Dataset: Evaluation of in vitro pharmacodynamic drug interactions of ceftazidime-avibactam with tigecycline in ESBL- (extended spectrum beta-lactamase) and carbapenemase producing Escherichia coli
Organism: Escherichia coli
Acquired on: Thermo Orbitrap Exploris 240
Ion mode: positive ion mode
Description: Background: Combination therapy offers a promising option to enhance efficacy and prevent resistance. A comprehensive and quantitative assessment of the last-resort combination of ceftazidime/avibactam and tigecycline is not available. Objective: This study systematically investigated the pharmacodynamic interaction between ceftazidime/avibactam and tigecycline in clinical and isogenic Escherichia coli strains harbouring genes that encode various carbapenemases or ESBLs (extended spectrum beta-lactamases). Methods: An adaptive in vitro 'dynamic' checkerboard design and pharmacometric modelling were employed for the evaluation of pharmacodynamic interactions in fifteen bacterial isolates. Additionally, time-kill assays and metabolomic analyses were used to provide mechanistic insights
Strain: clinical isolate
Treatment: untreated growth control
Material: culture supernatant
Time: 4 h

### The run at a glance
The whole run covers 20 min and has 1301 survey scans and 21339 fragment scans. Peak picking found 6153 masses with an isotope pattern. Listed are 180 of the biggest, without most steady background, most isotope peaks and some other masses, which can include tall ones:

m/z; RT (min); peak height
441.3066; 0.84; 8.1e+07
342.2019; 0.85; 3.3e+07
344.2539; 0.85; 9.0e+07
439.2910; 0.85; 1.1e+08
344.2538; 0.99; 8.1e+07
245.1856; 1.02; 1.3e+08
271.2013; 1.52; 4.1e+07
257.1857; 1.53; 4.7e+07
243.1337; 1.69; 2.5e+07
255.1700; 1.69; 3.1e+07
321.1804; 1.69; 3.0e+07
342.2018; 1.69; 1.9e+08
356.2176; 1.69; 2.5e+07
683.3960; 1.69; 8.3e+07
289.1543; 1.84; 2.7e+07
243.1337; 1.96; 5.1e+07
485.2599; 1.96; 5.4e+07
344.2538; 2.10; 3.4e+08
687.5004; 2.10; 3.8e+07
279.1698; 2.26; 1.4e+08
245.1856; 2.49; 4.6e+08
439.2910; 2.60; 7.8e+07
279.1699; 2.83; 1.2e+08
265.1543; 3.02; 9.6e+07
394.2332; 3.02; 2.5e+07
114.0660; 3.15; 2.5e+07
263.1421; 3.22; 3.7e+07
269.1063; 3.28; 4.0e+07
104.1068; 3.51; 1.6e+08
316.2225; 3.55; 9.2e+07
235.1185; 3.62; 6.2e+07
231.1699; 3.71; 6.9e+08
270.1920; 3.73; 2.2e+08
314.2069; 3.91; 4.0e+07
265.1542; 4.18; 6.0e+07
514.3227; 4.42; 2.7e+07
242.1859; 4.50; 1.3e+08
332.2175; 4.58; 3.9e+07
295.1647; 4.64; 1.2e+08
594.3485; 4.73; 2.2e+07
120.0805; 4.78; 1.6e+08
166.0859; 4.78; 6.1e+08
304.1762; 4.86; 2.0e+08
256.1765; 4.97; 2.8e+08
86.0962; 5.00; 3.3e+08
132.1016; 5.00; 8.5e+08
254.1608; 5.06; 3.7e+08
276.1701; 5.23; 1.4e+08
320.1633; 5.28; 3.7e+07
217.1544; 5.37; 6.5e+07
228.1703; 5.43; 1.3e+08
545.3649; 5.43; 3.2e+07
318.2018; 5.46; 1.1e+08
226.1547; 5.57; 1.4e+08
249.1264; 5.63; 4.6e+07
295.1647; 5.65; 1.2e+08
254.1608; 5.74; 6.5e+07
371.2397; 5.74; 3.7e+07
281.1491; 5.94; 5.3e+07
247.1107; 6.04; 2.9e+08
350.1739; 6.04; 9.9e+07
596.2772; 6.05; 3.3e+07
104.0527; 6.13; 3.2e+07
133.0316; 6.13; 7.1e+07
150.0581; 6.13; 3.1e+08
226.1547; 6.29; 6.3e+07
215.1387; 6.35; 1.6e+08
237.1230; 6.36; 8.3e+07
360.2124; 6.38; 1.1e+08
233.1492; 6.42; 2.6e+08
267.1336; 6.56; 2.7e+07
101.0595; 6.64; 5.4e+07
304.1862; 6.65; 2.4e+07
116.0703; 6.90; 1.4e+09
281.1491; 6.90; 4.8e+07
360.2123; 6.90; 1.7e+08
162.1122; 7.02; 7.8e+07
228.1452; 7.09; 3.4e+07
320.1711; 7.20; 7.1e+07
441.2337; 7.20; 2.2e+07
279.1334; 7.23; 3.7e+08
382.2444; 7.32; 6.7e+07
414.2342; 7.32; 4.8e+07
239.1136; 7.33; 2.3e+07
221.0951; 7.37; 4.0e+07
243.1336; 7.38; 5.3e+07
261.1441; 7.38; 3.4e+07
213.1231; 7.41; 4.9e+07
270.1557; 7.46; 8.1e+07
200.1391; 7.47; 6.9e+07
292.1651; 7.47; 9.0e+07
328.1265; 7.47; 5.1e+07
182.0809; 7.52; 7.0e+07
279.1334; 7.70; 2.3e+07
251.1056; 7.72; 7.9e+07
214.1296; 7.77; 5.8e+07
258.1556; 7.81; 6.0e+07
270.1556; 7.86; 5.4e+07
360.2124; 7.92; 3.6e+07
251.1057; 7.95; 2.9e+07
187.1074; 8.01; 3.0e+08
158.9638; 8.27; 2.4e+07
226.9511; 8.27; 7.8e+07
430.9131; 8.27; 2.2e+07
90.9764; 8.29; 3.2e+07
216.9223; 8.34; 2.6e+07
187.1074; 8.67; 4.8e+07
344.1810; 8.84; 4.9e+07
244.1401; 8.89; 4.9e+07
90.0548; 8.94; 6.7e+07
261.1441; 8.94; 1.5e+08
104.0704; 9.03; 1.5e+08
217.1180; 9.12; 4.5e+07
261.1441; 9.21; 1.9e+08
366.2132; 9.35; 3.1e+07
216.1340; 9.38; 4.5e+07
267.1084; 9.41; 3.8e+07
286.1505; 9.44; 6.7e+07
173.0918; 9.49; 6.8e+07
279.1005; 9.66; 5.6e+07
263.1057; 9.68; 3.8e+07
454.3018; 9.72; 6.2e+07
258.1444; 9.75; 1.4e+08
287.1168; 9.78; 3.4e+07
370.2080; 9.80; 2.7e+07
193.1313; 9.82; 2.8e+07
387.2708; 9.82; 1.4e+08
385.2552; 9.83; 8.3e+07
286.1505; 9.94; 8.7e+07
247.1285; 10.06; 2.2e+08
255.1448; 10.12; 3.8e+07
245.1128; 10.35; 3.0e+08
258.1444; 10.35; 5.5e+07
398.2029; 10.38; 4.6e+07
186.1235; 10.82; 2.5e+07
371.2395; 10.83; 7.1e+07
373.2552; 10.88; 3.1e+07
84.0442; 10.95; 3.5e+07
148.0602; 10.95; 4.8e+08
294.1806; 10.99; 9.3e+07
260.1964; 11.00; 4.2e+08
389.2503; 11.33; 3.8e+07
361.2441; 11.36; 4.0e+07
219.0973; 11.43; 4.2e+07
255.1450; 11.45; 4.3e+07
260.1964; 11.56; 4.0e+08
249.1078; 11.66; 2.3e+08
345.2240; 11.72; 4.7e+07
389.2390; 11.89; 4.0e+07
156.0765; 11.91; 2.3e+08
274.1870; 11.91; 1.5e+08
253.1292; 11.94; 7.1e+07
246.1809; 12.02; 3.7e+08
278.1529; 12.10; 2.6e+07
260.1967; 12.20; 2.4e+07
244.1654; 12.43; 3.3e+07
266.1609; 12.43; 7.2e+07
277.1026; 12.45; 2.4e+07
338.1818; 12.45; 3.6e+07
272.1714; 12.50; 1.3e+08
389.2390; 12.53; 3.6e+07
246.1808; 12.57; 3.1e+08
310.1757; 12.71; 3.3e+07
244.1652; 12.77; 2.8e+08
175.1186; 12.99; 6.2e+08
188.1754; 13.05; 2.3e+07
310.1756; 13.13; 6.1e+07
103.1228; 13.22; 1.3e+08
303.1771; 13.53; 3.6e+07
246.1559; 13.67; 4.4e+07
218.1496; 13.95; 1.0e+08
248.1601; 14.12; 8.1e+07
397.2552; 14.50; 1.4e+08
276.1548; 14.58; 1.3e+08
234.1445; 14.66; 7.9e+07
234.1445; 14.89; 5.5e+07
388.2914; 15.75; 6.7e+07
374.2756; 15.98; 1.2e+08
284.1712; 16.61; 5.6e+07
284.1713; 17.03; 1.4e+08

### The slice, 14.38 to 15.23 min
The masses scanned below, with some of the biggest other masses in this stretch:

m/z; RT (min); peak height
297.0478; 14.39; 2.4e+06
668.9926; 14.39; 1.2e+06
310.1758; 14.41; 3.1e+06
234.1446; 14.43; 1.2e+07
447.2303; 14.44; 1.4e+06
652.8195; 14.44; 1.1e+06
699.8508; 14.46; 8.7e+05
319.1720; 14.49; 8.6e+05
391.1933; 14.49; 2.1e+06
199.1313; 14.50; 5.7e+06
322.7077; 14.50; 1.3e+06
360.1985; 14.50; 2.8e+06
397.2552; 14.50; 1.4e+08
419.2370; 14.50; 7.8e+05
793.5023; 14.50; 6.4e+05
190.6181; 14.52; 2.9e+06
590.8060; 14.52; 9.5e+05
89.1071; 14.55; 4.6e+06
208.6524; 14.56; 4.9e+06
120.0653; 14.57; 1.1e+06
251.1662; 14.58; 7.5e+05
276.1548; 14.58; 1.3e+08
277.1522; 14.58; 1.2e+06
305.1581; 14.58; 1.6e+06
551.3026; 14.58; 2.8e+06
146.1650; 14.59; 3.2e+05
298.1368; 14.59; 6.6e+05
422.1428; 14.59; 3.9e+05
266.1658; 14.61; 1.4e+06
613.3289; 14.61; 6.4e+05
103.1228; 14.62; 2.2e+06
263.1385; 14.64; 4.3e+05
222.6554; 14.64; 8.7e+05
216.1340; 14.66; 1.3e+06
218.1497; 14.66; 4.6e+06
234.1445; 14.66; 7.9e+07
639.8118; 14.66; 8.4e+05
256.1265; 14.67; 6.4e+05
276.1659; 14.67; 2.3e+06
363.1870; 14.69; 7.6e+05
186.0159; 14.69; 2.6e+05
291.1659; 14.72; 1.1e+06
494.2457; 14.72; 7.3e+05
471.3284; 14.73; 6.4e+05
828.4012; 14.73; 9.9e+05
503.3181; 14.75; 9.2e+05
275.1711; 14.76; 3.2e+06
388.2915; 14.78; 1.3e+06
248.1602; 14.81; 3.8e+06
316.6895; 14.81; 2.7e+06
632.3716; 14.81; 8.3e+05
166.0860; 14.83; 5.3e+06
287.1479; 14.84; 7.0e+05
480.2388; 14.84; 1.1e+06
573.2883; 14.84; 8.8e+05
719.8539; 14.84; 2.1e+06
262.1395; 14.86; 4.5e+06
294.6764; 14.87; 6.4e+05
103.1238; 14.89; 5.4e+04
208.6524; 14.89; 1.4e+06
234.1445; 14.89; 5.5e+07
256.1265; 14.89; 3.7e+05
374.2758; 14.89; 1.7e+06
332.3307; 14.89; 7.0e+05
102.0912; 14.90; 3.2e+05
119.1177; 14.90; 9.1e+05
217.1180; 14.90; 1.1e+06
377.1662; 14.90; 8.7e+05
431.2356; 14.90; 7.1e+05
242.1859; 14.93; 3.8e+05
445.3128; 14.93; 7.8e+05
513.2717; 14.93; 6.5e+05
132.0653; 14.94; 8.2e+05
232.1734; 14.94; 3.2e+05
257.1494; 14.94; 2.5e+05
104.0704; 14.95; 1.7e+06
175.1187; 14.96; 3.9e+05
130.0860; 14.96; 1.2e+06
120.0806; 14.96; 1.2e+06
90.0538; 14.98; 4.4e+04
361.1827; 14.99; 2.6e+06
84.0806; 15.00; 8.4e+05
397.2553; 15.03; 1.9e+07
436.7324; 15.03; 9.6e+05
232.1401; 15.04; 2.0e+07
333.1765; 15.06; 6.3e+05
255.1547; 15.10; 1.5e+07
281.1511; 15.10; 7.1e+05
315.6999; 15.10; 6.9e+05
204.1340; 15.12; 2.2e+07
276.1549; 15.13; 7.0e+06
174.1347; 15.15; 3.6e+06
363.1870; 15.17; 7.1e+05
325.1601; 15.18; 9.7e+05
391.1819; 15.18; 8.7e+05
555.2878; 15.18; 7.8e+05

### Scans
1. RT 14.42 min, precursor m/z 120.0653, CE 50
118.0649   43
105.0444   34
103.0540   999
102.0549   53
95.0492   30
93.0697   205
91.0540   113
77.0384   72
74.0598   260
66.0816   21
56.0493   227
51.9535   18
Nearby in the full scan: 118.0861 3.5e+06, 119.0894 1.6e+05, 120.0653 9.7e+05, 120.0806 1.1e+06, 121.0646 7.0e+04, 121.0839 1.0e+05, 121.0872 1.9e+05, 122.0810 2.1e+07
The ion is C4H10NO3+. The spectrum may be mixed.

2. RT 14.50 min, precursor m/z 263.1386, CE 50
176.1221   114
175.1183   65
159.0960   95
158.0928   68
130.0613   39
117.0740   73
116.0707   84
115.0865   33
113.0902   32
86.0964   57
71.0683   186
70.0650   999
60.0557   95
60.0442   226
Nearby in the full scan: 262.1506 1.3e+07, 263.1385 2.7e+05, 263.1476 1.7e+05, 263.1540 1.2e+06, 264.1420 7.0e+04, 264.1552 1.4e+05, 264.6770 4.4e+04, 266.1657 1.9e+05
C14H19N2O3+; most likely C14H18N2O3 as [M+H]+. No structure assigned. A better scan would help confirm this. (p = 0.91) The spectrum may be mixed.
Peak formulas, by exact mass:
- 116.0707 C5H10NO2+
- 86.0964 C5H12N+
- 70.0650 C4H8N+
- 60.0442 C2H6NO+
Candidates for C14H18N2O3 [M+H]+, with the chance of each:
- Prolylyphenylalanine, O=C(O)C(Cc1ccccc1)NC(=O)C1CCCN1, p=0.29
- something else, p=0.71

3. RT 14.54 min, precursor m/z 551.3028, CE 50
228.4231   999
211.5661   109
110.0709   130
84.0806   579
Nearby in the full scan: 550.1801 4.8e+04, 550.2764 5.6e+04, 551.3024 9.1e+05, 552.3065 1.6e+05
The ion is C22H43N6O10+. This ion alone may not settle the call. Some main peaks are unassigned, so the spectrum may be mixed.

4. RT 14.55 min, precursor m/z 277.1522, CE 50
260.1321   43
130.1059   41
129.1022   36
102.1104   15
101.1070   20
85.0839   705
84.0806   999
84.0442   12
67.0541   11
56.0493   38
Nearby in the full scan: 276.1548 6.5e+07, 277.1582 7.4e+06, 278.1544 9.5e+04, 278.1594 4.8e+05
The ion is C13H22N2NaO3+. This ion alone may not settle the call. (p = 0.92).
Peak formulas, by exact mass:
- 84.0806 C5H10N+

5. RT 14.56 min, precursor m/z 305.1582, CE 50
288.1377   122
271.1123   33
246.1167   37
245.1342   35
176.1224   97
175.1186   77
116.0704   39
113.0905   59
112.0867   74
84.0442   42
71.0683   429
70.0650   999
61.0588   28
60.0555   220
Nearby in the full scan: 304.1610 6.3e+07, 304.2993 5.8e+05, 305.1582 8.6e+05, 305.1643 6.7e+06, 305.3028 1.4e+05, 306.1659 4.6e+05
By mass alone: 112.0867 C5H10N3+, 70.0650 C4H8N+. The spectrum may be mixed.

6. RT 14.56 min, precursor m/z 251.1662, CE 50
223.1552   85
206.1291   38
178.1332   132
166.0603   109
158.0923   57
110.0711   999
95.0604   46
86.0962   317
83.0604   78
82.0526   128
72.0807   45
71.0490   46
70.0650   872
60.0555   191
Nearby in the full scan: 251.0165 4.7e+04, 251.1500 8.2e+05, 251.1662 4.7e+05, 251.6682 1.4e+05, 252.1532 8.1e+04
Unknown. The spectrum may be mixed.

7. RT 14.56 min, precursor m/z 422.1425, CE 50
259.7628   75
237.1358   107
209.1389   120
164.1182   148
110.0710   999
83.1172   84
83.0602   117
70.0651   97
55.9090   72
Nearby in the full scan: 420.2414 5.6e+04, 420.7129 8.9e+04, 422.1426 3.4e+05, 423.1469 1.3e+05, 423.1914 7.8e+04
By mass alone: 164.1182 C9H14N3+, 110.0710 C5H8N3+, 83.0602 C4H7N2+, 70.0651 C4H8N+.

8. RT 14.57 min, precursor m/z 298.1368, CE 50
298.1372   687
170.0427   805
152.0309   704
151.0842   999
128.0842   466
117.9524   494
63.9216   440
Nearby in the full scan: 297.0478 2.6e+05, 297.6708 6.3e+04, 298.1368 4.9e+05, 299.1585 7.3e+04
Ion formula probably C11H21N3NaO5+. (p = 0.84). Likely class: Carboxylic acids and derivatives.
Peak formulas, by exact mass:
- 298.1372 precursor
- 170.0427 C5H9NNaO4+
- 151.0842 C6H12N2NaO+

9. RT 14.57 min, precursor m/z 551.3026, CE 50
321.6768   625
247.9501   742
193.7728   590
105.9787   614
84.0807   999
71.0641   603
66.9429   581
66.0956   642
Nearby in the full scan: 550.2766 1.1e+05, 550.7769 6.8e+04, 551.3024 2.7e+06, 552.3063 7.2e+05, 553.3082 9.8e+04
Ion formula probably C22H43N6O10+. This ion alone may not settle the call. Some main peaks are unassigned, so the spectrum may be mixed.

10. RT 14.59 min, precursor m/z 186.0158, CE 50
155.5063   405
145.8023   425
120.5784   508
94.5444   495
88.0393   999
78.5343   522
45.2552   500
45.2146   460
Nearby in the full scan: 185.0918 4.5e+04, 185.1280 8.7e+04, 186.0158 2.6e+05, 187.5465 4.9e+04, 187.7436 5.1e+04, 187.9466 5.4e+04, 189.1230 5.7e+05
The ion is C3H9NO6P+. A better scan would help confirm this. Some main peaks are unassigned, so the spectrum may be mixed.

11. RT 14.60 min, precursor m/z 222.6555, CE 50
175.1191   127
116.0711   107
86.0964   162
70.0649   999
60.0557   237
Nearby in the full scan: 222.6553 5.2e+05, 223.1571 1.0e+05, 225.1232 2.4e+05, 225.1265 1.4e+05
Unknown.

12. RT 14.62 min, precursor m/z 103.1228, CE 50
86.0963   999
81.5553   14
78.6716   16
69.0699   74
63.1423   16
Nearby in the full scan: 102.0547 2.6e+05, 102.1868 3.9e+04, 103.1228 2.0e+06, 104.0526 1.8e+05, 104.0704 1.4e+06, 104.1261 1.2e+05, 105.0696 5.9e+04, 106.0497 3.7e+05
Cadaverine, NCCCCCN; C5H14N2, [M+H]+. No standard was run. (p = 0.91). Likely class: Organonitrogen compounds.
Peak formulas, by exact mass:
- 86.0963 C5H12N+ (loss of NH3)
Candidates for C5H14N2 [M+H]+, with the chance of each:
- Cadaverine, NCCCCCN, p=0.91
- something else, p=0.09

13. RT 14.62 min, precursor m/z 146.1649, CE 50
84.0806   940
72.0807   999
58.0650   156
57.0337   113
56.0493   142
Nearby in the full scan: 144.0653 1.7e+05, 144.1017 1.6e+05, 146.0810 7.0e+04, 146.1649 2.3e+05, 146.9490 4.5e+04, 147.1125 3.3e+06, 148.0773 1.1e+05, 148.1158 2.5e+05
C7H20N3+; most likely C7H19N3 as [M+H]+. No structure assigned. (p = 0.98). Likely class: Organonitrogen compounds.
Peak formulas, by exact mass:
- 72.0807 C4H10N+ (loss of C3H10N2)
- 58.0650 C3H8N+ (loss of C4H12N2)
- 56.0493 C3H6N+

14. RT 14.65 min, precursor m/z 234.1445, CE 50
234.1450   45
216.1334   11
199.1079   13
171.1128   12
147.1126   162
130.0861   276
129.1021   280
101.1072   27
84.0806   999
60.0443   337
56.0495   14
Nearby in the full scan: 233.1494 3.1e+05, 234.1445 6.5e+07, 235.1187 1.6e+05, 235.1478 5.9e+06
Likely Seryl-lysine, NCCCCC(NC(=O)C(N)CO)C(=O)O or a close isomer (C9H19N3O4, [M+H]+). (p = 0.78). Likely class: Carboxylic acids and derivatives.
Peak formulas, by exact mass:
- 234.1450 precursor
- 147.1126 C6H15N2O2+ (loss of C3H5NO2)
- 130.0861 C6H12NO2+
- 129.1021 C6H13N2O+
- 84.0806 C5H10N+
- 60.0443 C2H6NO+

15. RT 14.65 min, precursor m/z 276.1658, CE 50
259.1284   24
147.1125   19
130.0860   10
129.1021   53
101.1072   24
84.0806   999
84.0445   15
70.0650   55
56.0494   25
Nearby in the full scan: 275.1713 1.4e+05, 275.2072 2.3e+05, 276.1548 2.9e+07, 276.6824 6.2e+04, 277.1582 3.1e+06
Candidate ion formulas, none certain: C10H22N5O4+ 0.67. If right, neutral C10H21N5O4, [M+H]+. If C10H22N5O4+: fragments: 129.1021 C6H13N2O+, 84.0806 C5H10N+, 70.0650 C4H8N+. The spectrum may be mixed.

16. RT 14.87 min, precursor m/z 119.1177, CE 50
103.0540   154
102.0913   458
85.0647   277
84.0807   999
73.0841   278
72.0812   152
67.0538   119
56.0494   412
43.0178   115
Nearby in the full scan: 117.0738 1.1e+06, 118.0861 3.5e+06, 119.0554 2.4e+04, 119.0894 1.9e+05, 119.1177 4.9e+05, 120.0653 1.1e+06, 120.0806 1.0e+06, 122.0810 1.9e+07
C5H15N2O+; most likely C5H14N2O as [M+H]+. No structure assigned. (p = 0.82).
Peak formulas, by exact mass:
- 102.0913 C5H12NO+ (loss of NH3)
- 84.0807 C5H10N+ (loss of H2O + NH3)
- 72.0812 C4H10N+ (loss of CH5NO)
- 56.0494 C3H6N+
- 43.0178 C2H3O+
Candidates for C5H14N2O [M+H]+, with the chance of each:
- 3-Hydroxycadaverine, NCCC(O)CCN, p=0.10
- 1,4-diaminopentan-3-ol, CC(N)C(O)CCN, p=0.04
- something else, p=0.86

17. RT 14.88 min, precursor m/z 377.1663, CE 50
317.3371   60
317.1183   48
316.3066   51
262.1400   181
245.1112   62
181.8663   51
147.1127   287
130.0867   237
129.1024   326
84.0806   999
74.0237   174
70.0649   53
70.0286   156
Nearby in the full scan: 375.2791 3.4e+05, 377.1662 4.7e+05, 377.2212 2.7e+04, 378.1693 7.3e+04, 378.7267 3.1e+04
C14H25N4O8+; most likely C14H24N4O8 as [M+H]+. No structure assigned. (p = 0.99).
Peak formulas, by exact mass:
- 262.1400 C10H20N3O5+
- 147.1127 C6H15N2O2+
- 130.0867 C6H12NO2+
- 129.1024 C6H13N2O+
- 84.0806 C5H10N+
- 74.0237 C2H4NO2+
- 70.0649 C4H8N+
- 70.0286 C3H4NO+

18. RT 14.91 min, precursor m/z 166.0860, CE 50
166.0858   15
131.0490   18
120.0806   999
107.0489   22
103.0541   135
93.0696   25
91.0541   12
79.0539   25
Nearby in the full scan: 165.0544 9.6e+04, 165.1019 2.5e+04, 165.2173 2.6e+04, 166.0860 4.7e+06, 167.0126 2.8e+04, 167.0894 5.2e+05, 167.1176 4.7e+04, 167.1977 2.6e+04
Neutral formula C9H11NO2 ([M+H]+); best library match Phenylalanine, SMILES NC(Cc1ccccc1)C(=O)O. Isomers are not excluded. (Organic acids and derivatives / Carboxylic acids and derivatives).
Peak formulas, by exact mass:
- 166.0858 precursor
- 131.0490 C9H7O+ (loss of H2O + NH3)
- 120.0806 C8H10N+ (loss of CH2O2)
- 107.0489 C7H7O+ (loss of C2H5NO)
- 103.0541 C8H7+ (loss of CH5NO2)
- 93.0696 C7H9+ (loss of C2H3NO2)
- 91.0541 C7H7+ (loss of C2H5NO2)
- 79.0539 C6H7+ (loss of C3H5NO2)

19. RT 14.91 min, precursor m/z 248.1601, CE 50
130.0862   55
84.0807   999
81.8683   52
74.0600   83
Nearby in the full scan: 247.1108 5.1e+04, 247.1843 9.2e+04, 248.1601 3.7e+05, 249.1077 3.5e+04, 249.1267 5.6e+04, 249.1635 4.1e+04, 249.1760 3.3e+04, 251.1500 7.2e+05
C10H22N3O4+; most likely C10H21N3O4 as [M+H]+. No structure assigned. (p = 1.00). Likely class: Carboxylic acids and derivatives.
Peak formulas, by exact mass:
- 130.0862 C6H12NO2+
- 84.0807 C5H10N+
- 74.0600 C3H8NO+
Candidates for C10H21N3O4 [M+H]+, with the chance of each:
- Thr-Lys, CC(O)C(N)C(=O)NC(CCCCN)C(=O)O, p=0.15
- something else, p=0.85

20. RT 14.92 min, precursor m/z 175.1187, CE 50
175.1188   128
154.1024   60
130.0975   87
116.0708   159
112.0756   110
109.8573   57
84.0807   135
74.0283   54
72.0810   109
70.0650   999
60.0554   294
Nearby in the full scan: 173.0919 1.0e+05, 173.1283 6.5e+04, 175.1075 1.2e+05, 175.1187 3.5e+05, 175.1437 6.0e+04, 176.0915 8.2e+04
Level 2: Arginine | C6H14N4O2 | [M+H]+ | N=C(N)NCCCC(N)C(=O)O. Class: Organic acids and derivatives > Carboxylic acids and derivatives.
Peak formulas, by exact mass:
- 175.1188 precursor
- 130.0975 C5H12N3O+ (loss of CH3NO)
- 116.0708 C5H10NO2+ (loss of CH5N3)
- 72.0810 C4H10N+
- 70.0650 C4H8N+

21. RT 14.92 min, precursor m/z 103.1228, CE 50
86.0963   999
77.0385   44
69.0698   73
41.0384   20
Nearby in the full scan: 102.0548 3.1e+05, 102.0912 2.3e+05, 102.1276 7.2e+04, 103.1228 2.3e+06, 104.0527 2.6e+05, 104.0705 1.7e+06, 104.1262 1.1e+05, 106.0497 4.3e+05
Cadaverine, NCCCCCN; C5H14N2, [M+H]+. No standard was run. (p = 0.91). Likely class: Organonitrogen compounds.
Peak formulas, by exact mass:
- 86.0963 C5H12N+ (loss of NH3)
Candidates for C5H14N2 [M+H]+, with the chance of each:
- Cadaverine, NCCCCCN, p=0.91
- something else, p=0.09

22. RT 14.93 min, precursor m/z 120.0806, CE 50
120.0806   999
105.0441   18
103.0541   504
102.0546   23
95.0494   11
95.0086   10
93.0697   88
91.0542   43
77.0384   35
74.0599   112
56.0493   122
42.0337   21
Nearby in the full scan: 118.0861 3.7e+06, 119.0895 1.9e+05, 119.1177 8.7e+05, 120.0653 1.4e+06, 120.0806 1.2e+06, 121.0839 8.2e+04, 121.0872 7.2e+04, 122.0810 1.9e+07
The ion is C8H10N+. Possibly formed in the source. (p = 1.00).
Peak formulas, by exact mass:
- 120.0806 precursor
- 103.0541 C8H7+ (loss of NH3)
- 93.0697 C7H9+ (loss of HCN)
- 91.0542 C7H7+ (loss of CH3N)
- 77.0384 C6H5+ (loss of C2H5N)
- 56.0493 C3H6N+ (loss of C5H4)
- 42.0337 C2H4N+ (loss of C6H6)

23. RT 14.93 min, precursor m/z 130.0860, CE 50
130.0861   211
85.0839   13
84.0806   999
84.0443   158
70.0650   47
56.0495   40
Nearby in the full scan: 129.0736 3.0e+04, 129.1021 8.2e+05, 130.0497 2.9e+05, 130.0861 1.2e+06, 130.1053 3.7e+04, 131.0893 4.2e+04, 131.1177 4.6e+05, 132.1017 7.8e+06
The ion is C6H12NO2+. (p = 1.00). Likely class: Carboxylic acids and derivatives. Possibly formed in the source.
Peak formulas, by exact mass:
- 130.0861 precursor
- 84.0806 C5H10N+ (loss of CH2O2)
- 84.0443 C4H6NO+ (loss of C2H6O)
- 70.0650 C4H8N+ (loss of C2H4O2)

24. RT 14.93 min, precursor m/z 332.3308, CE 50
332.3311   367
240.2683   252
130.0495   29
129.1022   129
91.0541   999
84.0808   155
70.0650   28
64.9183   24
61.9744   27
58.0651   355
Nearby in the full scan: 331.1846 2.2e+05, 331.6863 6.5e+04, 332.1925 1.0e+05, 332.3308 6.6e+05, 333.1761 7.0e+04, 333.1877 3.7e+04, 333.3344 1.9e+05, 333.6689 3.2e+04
The ion is C23H42N+. (p = 1.00). Likely class: Benzene and substituted derivatives.
Peak formulas, by exact mass:
- 332.3311 precursor
- 240.2683 C16H34N+ (loss of C7H8)
- 91.0541 C7H7+
- 84.0808 C5H10N+
- 58.0651 C3H8N+

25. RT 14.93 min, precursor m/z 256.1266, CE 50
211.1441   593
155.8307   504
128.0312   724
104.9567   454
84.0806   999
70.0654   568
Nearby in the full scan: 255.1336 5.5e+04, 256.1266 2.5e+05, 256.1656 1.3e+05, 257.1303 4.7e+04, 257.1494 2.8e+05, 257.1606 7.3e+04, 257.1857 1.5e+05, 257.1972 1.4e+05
C9H19N3NaO4+; most likely C9H19N3O4 as [M+Na]+. No structure assigned. (p = 0.91). Likely class: Carboxylic acids and derivatives. This ion alone may not settle the call.
Peak formulas, by exact mass:
- 128.0312 C3H7NNaO3+
- 84.0806 C5H10N+
- 70.0654 C4H8N+

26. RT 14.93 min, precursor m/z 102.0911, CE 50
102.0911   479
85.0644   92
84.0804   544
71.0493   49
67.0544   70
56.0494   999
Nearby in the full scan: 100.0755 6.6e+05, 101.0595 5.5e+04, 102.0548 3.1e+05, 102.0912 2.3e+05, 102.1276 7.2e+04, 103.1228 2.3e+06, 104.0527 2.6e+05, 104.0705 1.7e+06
Comes out with scan 16, and together they fit one molecule, C5H14N2O, as [M+H]+ there and [M+H-NH3]+ here. So this ion is probably C5H12NO+.
Peak formulas, by exact mass:
- 102.0911 precursor
- 85.0644 C5H9O+ (loss of NH3)
- 84.0804 C5H10N+ (loss of H2O)
- 71.0493 C4H7O+ (loss of CH5N)
- 67.0544 C5H7+ (loss of H2O + NH3)
- 56.0494 C3H6N+ (loss of C2H6O)

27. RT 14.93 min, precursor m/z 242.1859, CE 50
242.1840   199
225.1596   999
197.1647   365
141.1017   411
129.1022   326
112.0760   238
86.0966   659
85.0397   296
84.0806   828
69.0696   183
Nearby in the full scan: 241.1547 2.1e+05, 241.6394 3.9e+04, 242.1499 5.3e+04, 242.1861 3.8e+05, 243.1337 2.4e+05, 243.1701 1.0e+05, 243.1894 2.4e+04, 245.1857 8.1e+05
C12H24N3O2+; most likely C12H23N3O2 as [M+H]+. No structure assigned. (p = 0.75).
Peak formulas, by exact mass:
- 242.1840 precursor
- 225.1596 C12H21N2O2+ (loss of NH3)
- 197.1647 C11H21N2O+ (loss of CH3NO)
- 141.1017 C7H13N2O+
- 129.1022 C6H13N2O+
- 112.0760 C6H10NO+
- 86.0966 C5H12N+
- 85.0397 C3H5N2O+
- 84.0806 C5H10N+
- 69.0696 C5H9+
Candidates for C12H23N3O2 [M+H]+, with the chance of each:
- 3-(4-aminobutyl)-6-(2-methylpropyl)piperazine-2,5-dione, CC(C)CC1NC(=O)C(CCCCN)NC1=O, p=0.24
- 3-(4-aminobutyl)-6-[(2S)-butan-2-yl]piperazine-2,5-dione, CCC(C)C1NC(=O)C(CCCCN)NC1=O (in silico), p=0.04
- something else, p=0.72

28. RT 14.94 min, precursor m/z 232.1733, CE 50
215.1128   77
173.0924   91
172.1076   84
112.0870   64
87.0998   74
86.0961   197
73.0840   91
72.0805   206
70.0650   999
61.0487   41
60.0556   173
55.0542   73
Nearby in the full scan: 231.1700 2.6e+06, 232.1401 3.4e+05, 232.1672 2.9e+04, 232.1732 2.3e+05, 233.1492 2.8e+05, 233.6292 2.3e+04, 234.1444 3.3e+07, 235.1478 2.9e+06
C11H23N2O3+; most likely C11H22N2O3 as [M+H]+. No structure assigned. (p = 0.81) Likely class: Carboxylic acids and derivatives. What was isolated is the M+1 isotope of that ion. The spectrum may be mixed.

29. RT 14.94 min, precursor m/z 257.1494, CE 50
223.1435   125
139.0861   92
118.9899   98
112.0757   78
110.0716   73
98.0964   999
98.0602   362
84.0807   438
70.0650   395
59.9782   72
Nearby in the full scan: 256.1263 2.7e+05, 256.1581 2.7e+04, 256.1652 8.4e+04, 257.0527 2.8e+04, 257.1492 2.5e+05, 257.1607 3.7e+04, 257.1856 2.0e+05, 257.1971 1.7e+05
C12H21N2O4+; most likely C12H20N2O4 as [M+H]+. No structure assigned. (p = 0.73) Likely class: Carboxylic acids and derivatives. The spectrum may be mixed.
Peak formulas, by exact mass:
- 139.0861 C7H11N2O+
- 112.0757 C6H10NO+
- 98.0964 C6H12N+
- 98.0602 C5H8NO+
- 84.0807 C5H10N+
- 70.0650 C4H8N+
Candidates for C12H20N2O4 [M+H]+, with the chance of each:
- CCC(C)C(NC(=O)CN1CCCC1=O)C(=O)O, p=0.10
- CC(C)CC(NC(=O)C1CCCN1C=O)C(=O)O (in silico), p=0.06
- CCC(C)C(NC(=O)C1CCCN1C=O)C(=O)O (in silico), p=0.05
- CC(C)CC(NC(=O)CN1CCCC1=O)C(=O)O, p=0.03
- something else, p=0.76

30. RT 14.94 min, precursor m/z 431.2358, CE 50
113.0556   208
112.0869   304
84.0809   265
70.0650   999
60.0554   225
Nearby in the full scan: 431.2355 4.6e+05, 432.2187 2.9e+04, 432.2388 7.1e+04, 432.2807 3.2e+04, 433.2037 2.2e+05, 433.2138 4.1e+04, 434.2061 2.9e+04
C16H31N8O6+; most likely C16H30N8O6 as [M+H]+. No structure assigned. (p = 0.92). Likely class: Polypeptides. A better scan would help confirm this.
Peak formulas, by exact mass:
- 112.0869 C5H10N3+
- 84.0809 C5H10N+
- 70.0650 C4H8N+

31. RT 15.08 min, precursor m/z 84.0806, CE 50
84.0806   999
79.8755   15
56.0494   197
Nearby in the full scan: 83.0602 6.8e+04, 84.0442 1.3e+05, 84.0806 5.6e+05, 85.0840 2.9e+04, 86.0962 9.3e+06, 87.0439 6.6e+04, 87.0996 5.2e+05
C5H10N+; most likely C5H9N as [M+H]+. No structure assigned. A better scan would help confirm this. (p = 0.78).
Peak formulas, by exact mass:
- 84.0806 precursor
- 56.0494 C3H6N+ (loss of C2H4)
Candidates for C5H9N [M+H]+, with the chance of each:
- Pentanenitrile, CCCCC#N, p=0.35
- 2-Methylbutyronitrile, CCC(C)C#N, p=0.07
- 2-methyl-1-azabicyclo[1.1.1]pentane, CC1C2CN1C2, p=0.07
- something else, p=0.51

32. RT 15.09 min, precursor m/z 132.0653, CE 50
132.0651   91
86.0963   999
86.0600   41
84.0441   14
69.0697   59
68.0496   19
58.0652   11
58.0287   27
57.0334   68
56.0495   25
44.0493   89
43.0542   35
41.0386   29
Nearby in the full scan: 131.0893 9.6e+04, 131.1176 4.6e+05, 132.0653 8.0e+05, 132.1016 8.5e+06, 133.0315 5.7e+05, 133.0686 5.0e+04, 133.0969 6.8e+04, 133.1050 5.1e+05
The ion is C5H10NO3+. Some main peaks are unassigned, so the spectrum may be mixed. The spectrum may be mixed.

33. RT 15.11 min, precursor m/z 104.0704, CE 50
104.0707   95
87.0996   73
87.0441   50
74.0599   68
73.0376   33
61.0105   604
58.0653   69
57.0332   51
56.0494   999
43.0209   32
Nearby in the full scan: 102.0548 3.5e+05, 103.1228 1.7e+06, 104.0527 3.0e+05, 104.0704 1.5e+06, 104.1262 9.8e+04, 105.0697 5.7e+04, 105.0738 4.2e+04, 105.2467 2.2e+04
C4H10NO2+; most likely C4H9NO2 as [M+H]+. No structure assigned. (p = 0.86).
Peak formulas, by exact mass:
- 104.0707 precursor
- 87.0441 C4H7O2+ (loss of NH3)
- 74.0599 C3H8NO+ (loss of CH2O)
- 58.0653 C3H8N+ (loss of CH2O2)
- 57.0332 C3H5O+ (loss of CH5NO)
- 56.0494 C3H6N+ (loss of CH4O2)
Candidates for C4H9NO2 [M+H]+, with the chance of each:
- (3-aminooxetan-3-yl)methanol, NC1(CO)COC1, p=0.11
- something else, p=0.89

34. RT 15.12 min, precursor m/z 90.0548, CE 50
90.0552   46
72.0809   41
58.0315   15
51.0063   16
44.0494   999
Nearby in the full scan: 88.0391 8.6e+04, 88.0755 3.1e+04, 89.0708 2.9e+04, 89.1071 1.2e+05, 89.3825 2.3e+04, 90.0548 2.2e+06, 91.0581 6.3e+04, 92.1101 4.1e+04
Tentatively Alanine, CC(N)C(=O)O (C3H7NO2, [M+H]+). (p = 0.51). Likely class: Carboxylic acids and derivatives.
Peak formulas, by exact mass:
- 90.0552 precursor
- 44.0494 C2H6N+ (loss of CH2O2)
Candidates for C3H7NO2 [M+H]+, with the chance of each:
- Alanine, CC(N)C(=O)O, p=0.51
- Sarcosine, CNCC(=O)O, p=0.13
- something else, p=0.36

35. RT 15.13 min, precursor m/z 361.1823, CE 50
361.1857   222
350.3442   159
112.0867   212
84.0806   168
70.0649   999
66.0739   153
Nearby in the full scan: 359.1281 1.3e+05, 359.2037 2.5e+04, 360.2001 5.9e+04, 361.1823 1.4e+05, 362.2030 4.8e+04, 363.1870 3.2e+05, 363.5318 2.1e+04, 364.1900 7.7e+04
C13H25N6O6+; most likely C13H24N6O6 as [M+H]+. No structure assigned. A better scan would help confirm this. (p = 0.92).
Peak formulas, by exact mass:
- 361.1857 precursor
- 112.0867 C5H10N3+
- 84.0806 C5H10N+
- 70.0649 C4H8N+

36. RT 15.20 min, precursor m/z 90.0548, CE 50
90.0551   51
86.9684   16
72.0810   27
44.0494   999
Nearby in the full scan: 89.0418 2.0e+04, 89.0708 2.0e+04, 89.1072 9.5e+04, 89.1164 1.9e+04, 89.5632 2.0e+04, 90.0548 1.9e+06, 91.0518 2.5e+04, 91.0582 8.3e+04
C3H8NO2+; most likely C3H7NO2 as [M+H]+. No structure assigned. (p = 0.76).
Peak formulas, by exact mass:
- 90.0551 precursor
- 44.0494 C2H6N+ (loss of CH2O2)
Candidates for C3H7NO2 [M+H]+, with the chance of each:
- Alanine, CC(N)C(=O)O, p=0.34
- beta-Alanine, NCCC(=O)O, p=0.04
- Sarcosine, CNCC(=O)O, p=0.04
- something else, p=0.58

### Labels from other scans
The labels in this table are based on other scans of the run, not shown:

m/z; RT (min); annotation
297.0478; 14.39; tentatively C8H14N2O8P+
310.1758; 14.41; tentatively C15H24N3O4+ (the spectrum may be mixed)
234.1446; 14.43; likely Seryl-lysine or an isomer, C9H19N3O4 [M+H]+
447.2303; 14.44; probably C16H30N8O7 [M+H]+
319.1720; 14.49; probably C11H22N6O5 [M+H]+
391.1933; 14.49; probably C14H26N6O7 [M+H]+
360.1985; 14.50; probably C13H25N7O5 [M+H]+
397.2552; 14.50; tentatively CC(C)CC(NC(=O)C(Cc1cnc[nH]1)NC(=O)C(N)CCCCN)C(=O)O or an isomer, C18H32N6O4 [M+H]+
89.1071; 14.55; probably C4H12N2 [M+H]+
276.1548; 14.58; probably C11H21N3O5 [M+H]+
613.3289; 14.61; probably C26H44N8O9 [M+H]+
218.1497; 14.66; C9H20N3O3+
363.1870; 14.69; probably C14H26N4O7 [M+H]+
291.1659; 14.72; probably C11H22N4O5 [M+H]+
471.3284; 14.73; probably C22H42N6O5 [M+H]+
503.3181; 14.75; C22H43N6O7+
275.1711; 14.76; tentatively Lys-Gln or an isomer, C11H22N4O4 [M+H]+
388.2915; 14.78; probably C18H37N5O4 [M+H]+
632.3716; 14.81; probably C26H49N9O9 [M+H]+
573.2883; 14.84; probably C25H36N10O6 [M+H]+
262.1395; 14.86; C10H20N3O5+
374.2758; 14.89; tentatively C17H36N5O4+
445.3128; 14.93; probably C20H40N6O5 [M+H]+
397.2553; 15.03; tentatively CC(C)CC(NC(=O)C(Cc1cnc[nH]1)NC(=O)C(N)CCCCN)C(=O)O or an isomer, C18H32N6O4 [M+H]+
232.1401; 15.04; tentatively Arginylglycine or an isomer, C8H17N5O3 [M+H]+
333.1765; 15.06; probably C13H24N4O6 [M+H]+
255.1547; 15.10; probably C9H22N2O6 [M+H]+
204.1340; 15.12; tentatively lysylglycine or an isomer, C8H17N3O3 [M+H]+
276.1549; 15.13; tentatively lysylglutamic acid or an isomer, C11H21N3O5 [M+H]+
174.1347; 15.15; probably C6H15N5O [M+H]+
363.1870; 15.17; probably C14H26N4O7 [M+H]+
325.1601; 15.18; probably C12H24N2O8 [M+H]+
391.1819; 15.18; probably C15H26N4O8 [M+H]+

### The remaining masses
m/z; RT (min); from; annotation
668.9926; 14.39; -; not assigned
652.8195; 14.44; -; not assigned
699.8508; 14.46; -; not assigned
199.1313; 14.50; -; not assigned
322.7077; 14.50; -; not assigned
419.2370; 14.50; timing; probably [M+Na]+ of the molecule that gives 397.2552 (C18H32N6O4)
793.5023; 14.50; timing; probably [2M+H]+ of the molecule that gives 397.2552 (C18H32N6O4)
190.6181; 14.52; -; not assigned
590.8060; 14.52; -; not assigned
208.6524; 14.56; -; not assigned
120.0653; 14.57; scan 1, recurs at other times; probably C4H10NO3+ (the spectrum may be mixed) (perhaps background, or a peak's tail)
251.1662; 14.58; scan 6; not assigned
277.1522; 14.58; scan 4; probably C13H22N2NaO3+
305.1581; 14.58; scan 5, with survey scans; probably an isotope peak of 304.1609
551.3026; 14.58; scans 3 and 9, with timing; probably [2M+H]+ of the molecule that gives 276.1548 (C11H21N3O5)
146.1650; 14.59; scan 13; probably C7H19N3 [M+H]+
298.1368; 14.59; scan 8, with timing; probably [M+Na]+ of the molecule that gives 276.1548 (C11H21N3O5)
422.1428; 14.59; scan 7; not assigned
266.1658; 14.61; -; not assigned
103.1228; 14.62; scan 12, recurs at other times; Cadaverine, C5H14N2 [M+H]+ (perhaps background, or a peak's tail)
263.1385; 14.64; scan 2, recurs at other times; probably C14H18N2O3 [M+H]+ (the spectrum may be mixed) (perhaps background, or a peak's tail)
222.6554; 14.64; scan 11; not assigned
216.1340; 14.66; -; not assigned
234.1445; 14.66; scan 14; likely Seryl-lysine or an isomer, C9H19N3O4 [M+H]+
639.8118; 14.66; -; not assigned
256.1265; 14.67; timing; probably [M+Na]+ of the molecule that gives 234.1445 (likely Seryl-lysine or an isomer)
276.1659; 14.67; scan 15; not assigned
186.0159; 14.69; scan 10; probably C3H9NO6P+ (the spectrum may be mixed)
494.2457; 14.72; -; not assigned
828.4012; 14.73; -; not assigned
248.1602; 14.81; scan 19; probably C10H21N3O4 [M+H]+
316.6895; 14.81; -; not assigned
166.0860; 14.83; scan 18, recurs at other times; putatively Phenylalanine, C9H11NO2 [M+H]+ (perhaps background, or a peak's tail)
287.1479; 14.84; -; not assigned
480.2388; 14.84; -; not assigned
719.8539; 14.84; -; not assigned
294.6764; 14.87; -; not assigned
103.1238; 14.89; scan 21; Cadaverine, C5H14N2 [M+H]+
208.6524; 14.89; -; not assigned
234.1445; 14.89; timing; probably [M+H]+ of the molecule that gives 256.1265 (C9H19N3O4)
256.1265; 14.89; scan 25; probably C9H19N3O4 [M+Na]+
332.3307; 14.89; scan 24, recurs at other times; C23H42N+ (perhaps background, or a peak's tail)
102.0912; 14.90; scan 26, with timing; probably [M+H-NH3]+ of the molecule that gives 119.1177 (C5H14N2O)
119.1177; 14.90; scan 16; probably C5H14N2O [M+H]+
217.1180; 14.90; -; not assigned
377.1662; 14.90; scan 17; probably C14H24N4O8 [M+H]+
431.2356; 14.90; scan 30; probably C16H30N8O6 [M+H]+
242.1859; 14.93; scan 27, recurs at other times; probably C12H23N3O2 [M+H]+ (perhaps background, or a peak's tail)
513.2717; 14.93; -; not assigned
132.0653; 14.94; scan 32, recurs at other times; probably C5H10NO3+ (the spectrum may be mixed) (perhaps background, or a peak's tail)
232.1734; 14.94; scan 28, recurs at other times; perhaps an isotope peak of C11H23N2O3+ (perhaps background, or a peak's tail)
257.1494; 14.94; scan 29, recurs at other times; probably C12H20N2O4 [M+H]+ (the spectrum may be mixed) (perhaps background, or a peak's tail)
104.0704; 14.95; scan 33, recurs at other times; probably C4H9NO2 [M+H]+ (perhaps background, or a peak's tail)
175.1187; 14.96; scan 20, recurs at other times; putatively Arginine, C6H14N4O2 [M+H]+ (perhaps background, or a peak's tail)
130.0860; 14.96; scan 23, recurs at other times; C6H12NO2+ (perhaps background, or a peak's tail)
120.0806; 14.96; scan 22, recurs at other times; C8H10N+ (perhaps background, or a peak's tail)
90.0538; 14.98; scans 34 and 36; tentatively Alanine, C3H7NO2 [M+H]+
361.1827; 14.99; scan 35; probably C13H24N6O6 [M+H]+
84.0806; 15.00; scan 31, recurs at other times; probably C5H9N [M+H]+ (perhaps background, or a peak's tail)
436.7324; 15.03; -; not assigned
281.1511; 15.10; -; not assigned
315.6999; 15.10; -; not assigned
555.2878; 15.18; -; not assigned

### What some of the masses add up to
- At 14.50 min, 3 masses probably come from one molecule, tentatively CC(C)CC(NC(=O)C(Cc1cnc[nH]1)NC(=O)C(N)CCCCN)C(=O)O or an isomer (C18H32N6O4): 397.2552 [M+H]+, 419.2370 [M+Na]+ and 793.5023 [2M+H]+.
- At 14.58 min, 3 masses probably come from one molecule, C11H21N3O5: 276.1548 [M+H]+, 298.1368 [M+Na]+ and 551.3026 [2M+H]+.
- At 14.66 min, 2 masses probably come from one molecule, likely Seryl-lysine or an isomer (C9H19N3O4): 234.1445 [M+H]+ and 256.1265 [M+Na]+.
- At 14.89 min, 2 masses probably come from one molecule, C9H19N3O4: 256.1265 [M+Na]+ and 234.1445 [M+H]+.
- At 14.90 min, 2 masses probably come from one molecule, C5H14N2O: 119.1177 [M+H]+ and 102.0912 [M+H-NH3]+.